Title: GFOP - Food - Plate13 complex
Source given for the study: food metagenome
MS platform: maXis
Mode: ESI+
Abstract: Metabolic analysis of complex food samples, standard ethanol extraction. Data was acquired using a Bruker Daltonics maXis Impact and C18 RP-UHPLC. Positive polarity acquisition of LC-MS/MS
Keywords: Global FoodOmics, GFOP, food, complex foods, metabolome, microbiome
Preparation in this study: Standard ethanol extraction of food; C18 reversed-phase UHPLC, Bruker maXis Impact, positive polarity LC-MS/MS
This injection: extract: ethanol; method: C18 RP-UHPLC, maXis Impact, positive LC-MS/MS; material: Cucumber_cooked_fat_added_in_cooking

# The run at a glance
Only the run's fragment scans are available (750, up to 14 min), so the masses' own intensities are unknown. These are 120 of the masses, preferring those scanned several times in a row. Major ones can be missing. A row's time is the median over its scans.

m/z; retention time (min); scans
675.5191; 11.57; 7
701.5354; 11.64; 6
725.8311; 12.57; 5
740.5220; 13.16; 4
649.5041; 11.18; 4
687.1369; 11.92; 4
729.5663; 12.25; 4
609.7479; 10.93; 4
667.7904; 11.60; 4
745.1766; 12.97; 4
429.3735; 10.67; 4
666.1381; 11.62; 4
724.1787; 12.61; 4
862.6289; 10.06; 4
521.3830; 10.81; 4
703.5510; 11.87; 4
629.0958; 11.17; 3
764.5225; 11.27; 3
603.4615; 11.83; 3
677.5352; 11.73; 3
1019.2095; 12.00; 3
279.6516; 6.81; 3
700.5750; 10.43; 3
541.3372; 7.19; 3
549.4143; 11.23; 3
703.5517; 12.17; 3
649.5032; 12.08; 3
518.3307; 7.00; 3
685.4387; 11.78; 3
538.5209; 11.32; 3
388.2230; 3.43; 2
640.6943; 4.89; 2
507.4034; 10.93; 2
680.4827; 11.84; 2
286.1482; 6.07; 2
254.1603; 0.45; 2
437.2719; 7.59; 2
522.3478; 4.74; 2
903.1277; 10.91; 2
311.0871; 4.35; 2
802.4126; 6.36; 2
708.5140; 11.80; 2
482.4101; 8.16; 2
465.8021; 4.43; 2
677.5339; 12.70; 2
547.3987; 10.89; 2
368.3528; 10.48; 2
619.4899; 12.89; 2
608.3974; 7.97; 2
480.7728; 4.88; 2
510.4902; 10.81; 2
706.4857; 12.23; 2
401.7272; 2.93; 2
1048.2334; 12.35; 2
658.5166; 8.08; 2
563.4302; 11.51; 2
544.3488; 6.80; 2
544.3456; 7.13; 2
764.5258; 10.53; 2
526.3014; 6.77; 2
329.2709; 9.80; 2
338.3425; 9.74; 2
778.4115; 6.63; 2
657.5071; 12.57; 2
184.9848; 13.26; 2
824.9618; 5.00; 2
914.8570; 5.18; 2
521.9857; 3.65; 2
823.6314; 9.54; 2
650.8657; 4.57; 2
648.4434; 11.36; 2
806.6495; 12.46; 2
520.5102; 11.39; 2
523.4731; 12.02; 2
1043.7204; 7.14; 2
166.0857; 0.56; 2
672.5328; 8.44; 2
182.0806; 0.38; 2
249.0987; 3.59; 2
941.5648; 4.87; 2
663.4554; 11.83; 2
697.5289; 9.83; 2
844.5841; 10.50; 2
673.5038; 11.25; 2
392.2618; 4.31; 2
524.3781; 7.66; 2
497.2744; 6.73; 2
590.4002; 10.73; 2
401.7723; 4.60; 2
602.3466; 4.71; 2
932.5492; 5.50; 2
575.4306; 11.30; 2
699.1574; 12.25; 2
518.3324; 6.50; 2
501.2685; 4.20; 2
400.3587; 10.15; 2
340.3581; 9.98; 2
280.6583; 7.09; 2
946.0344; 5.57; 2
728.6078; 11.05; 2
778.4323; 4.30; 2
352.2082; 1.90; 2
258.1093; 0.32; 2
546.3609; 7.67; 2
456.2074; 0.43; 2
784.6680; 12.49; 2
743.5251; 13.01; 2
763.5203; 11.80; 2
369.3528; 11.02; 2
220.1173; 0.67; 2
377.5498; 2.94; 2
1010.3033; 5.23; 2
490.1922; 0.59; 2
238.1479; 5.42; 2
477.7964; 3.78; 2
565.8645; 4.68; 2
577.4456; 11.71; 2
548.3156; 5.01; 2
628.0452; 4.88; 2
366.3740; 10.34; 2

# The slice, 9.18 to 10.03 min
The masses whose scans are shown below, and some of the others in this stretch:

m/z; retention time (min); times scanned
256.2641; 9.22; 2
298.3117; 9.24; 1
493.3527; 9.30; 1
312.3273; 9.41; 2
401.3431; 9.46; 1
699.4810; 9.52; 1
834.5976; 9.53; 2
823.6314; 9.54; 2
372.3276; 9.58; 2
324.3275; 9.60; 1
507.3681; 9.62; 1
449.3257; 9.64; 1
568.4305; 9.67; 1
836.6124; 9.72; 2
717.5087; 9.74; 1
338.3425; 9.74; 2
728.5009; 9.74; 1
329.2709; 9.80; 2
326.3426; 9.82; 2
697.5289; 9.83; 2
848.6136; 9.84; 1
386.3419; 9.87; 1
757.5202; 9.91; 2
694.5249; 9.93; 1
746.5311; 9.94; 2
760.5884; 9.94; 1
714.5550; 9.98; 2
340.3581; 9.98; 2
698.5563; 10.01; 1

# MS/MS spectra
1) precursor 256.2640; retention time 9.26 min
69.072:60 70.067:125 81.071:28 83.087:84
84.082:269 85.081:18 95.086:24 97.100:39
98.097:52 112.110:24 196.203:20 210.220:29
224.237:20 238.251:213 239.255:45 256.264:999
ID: Composition C16H34NO+; not identified further. (p = 1.00).
Fragment ions: 70.067: C4H8N+ (loss of C12H26O) | 81.071: C6H9+ | 83.087: C6H11+ (loss of C10H23NO) | 84.082: C5H10N+ (loss of C11H24O) | 95.086: C7H11+ | 97.100: C7H13+ (loss of C9H21NO) | 98.097: C6H12N+ (loss of C10H22O) | 210.220: C14H28N+ (loss of C2H6O) | 224.237: C15H30N+ (loss of CH4O) | 238.251: C16H32N+ (loss of H2O) | 256.264: precursor

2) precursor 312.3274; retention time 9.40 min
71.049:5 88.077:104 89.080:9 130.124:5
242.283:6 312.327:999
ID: C20H42NO+; most likely C20H41NO as [M+H]+. No structure assigned. (p = 0.99).
Ranked candidates for C20H41NO [M+H]+: N-hexadecylbutanamide, CCCCCCCCCCCCCCCCNC(=O)CCC: 0.21 | N-hexadecyl-2-methylpropanamide, CCCCCCCCCCCCCCCCNC(=O)C(C)C: 0.03 | other: 0.76
Fragment ions: 71.049: C4H7O+ | 88.077: C4H10NO+ | 130.124: C7H16NO+ (loss of C13H26) | 242.283: C16H36N+ (loss of C4H6O) | 312.327: precursor

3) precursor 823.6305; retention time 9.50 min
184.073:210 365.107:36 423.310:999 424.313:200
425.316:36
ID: Ion formula probably C46H88NaO10+. (p = 0.81)

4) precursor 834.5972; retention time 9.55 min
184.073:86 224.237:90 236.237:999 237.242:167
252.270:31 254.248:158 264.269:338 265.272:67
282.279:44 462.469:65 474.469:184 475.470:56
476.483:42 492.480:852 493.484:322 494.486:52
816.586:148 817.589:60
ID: C44H84NO13+; most likely C44H83NO13 as [M+H]+. No structure assigned. (p = 0.99).
Fragment ions: 224.237: C15H30N+ | 236.237: C16H30N+ | 254.248: C16H32NO+ | 264.269: C18H34N+ | 282.279: C18H36NO+ | 462.469: C31H60NO+ | 474.469: C32H60NO+ | 476.483: C32H62NO+ | 492.480: C32H62NO2+ | 816.586: C44H82NO12+ (loss of H2O)

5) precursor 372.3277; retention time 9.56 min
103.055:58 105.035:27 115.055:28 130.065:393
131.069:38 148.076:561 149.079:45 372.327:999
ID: C25H42NO+; most likely C25H41NO as [M+H]+. No structure assigned. (p = 0.82).
Ranked candidates for C25H41NO [M+H]+: N-hexadecyl-3-phenylprop-2-enamide, CCCCCCCCCCCCCCCCNC(=O)C=Cc1ccccc1: 0.21 | CCCCCCCCCCCCCCCC[N+]([O-])=CC=Cc1ccccc1 (in silico): 0.15 | other: 0.64
Fragment ions: 103.055: C8H7+ | 105.035: C7H5O+ | 115.055: C9H7+ | 130.065: C9H8N+ | 148.076: C9H10NO+ | 372.327: precursor

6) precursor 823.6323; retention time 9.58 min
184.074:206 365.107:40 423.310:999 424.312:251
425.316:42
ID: Ion formula probably C46H88NaO10+. (p = 0.81)

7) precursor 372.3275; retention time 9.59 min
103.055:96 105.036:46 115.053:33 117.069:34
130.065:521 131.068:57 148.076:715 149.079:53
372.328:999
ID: C25H42NO+; most likely C25H41NO as [M+H]+. No structure assigned. (p = 0.82).
Ranked candidates for C25H41NO [M+H]+: N-hexadecyl-3-phenylprop-2-enamide, CCCCCCCCCCCCCCCCNC(=O)C=Cc1ccccc1: 0.21 | CCCCCCCCCCCCCCCC[N+]([O-])=CC=Cc1ccccc1 (in silico): 0.15 | other: 0.64
Fragment ions: 103.055: C8H7+ | 115.053: C9H7+ | 117.069: C9H9+ | 130.065: C9H8N+ | 148.076: C9H10NO+ | 372.328: precursor

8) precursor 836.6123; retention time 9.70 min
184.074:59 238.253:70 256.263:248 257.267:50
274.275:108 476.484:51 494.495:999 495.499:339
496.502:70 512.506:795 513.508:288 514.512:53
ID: Tentatively the lipid Hex2Cer 32:0;O2 (C44H85NO13, [M+H]+). This scan alone may not settle the call. (p = 0.67).
Fragment ions: 238.253: C16H32N+ | 256.263: C16H34NO+ | 274.275: C16H36NO2+ | 476.484: C32H62NO+ | 494.495: C32H64NO2+ | 512.506: C32H66NO3+

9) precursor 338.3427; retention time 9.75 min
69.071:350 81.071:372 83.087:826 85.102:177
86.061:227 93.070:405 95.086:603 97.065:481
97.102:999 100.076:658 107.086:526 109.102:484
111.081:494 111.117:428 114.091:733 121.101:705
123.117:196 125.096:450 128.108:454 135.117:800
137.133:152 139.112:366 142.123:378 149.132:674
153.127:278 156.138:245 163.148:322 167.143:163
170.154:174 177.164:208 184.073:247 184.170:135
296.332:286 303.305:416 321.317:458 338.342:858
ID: Tentatively the lipid FA 22:1 amide (C22H43NO, [M+H]+). (p = 0.98).
Fragment ions: 69.071: C5H9+ | 81.071: C6H9+ | 83.087: C6H11+ | 85.102: C6H13+ | 86.061: C4H8NO+ | 93.070: C7H9+ | 95.086: C7H11+ | 97.065: C6H9O+ | 97.102: C7H13+ | 100.076: C5H10NO+ | 107.086: C8H11+ | 109.102: C8H13+ | 111.081: C7H11O+ | 111.117: C8H15+ | 114.091: C6H12NO+ | 121.101: C9H13+ | 123.117: C9H15+ | 125.096: C8H13O+ | 128.108: C7H14NO+ | 135.117: C10H15+ | 137.133: C10H17+ | 139.112: C9H15O+ (loss of C13H29N) | 142.123: C8H16NO+ (loss of C14H28) | 149.132: C11H17+ | 153.127: C10H17O+ (loss of C12H27N) | 156.138: C9H18NO+ (loss of C13H26) | 163.148: C12H19+ | 167.143: C11H19O+ (loss of C11H25N) | 170.154: C10H20NO+ (loss of C12H24) | 177.164: C13H21+ | 184.170: C11H22NO+ (loss of C11H22) | 296.332: C20H42N+ (loss of C2H2O) | 303.305: C22H39+ (loss of H2O + NH3) | 321.317: C22H41O+ (loss of NH3) | 338.342: precursor

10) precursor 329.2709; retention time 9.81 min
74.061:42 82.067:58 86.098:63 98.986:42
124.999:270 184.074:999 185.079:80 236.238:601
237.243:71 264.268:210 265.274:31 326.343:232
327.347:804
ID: By mass alone: 86.098 C5H12N+, 82.067 C5H8N+. No formula scored well. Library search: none.

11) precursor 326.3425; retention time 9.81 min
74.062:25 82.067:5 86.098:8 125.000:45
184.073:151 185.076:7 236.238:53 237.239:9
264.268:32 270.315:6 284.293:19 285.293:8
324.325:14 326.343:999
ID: Precursor loses C3H6 to 284.293. By mass alone: 86.098 C5H12N+, 74.062 C3H8NO+. No formula scored well. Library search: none.

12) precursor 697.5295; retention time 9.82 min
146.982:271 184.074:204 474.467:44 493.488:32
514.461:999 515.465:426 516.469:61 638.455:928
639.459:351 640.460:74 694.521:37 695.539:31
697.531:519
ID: [M+Na]+ of SM 32:1;O2, C37H75N2O6P. (p = 0.94).
Fragment ions: 638.455: C34H66NNaO6P+ (loss of C3H9N) | 697.531: precursor

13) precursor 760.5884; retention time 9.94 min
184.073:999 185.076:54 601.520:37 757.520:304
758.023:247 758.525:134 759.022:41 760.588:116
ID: Lipid: PC 34:1 (C42H82NO8P, [M+H]+).
Fragment ions: 184.073: C5H15NO4P+ | 760.588: precursor

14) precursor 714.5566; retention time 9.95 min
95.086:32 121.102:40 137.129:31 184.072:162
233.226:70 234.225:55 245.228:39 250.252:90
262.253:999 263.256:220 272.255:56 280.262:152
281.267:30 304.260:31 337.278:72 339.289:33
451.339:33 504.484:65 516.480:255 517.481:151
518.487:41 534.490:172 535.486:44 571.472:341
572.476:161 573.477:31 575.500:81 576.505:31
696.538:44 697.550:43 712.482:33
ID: Tentatively the lipid HexCer 34:2;O3 (C40H75NO9, [M+H]+). (p = 0.50).
Fragment ions: 233.226: C17H29+ | 250.252: C17H32N+ | 262.253: C18H32N+ | 280.262: C18H34NO+ | 516.480: C34H62NO2+ (loss of C6H14O7) | 534.490: C34H64NO3+ (loss of C6H12O6) | 535.486: C38H63O+ | 571.472: C37H63O4+ | 575.500: C37H67O4+ (loss of C3H9NO5) | 696.538: C40H74NO8+ (loss of H2O)

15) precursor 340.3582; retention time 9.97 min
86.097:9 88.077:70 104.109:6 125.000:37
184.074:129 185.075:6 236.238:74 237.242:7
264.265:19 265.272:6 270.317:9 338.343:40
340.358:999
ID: By mass alone: 88.077 C4H10NO+, 86.097 C5H12N+. No formula scored well. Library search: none.

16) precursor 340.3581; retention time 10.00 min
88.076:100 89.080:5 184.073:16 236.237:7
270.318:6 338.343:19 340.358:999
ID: C22H46NO+; most likely C22H45NO as [M+H]+. No structure assigned. (p = 0.97).
Ranked candidates for C22H45NO [M+H]+: N-octadecylbutanamide, CCCCCCCCCCCCCCCCCCNC(=O)CCC: 0.11 | 4-octadecylmorpholine, CCCCCCCCCCCCCCCCCCN1CCOCC1: 0.06 | 2-methyl-N-octadecylpropanamide, CCCCCCCCCCCCCCCCCCNC(=O)C(C)C: 0.03 | other: 0.80
Fragment ions: 88.076: C4H10NO+ | 270.318: C18H40N+ (loss of C4H6O) | 340.358: precursor

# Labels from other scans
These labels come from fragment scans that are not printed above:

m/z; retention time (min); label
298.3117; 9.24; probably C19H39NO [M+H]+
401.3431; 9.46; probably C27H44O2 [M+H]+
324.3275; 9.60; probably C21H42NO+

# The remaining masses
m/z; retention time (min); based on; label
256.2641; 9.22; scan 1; C16H34NO+
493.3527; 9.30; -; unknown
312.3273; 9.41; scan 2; probably C20H41NO [M+H]+
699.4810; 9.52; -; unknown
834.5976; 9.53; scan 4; probably C44H83NO13 [M+H]+
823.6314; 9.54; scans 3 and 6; tentatively C46H88NaO10+
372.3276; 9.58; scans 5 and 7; probably C25H41NO [M+H]+
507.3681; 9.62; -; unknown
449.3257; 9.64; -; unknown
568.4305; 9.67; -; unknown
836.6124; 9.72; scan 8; tentatively Hex2Cer 32:0;O2, C44H85NO13 [M+H]+
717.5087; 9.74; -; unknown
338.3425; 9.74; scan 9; tentatively FA 22:1 amide, C22H43NO [M+H]+, usually a lab contaminant
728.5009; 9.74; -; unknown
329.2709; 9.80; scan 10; unknown
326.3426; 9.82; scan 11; unknown
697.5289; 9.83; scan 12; SM 32:1;O2, C37H75N2O6P [M+Na]+
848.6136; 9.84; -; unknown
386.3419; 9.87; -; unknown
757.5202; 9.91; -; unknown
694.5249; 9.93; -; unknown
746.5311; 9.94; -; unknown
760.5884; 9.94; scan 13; PC 34:1, C42H82NO8P [M+H]+
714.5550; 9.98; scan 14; tentatively HexCer 34:2;O3, C40H75NO9 [M+H]+
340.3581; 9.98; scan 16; probably C22H45NO [M+H]+
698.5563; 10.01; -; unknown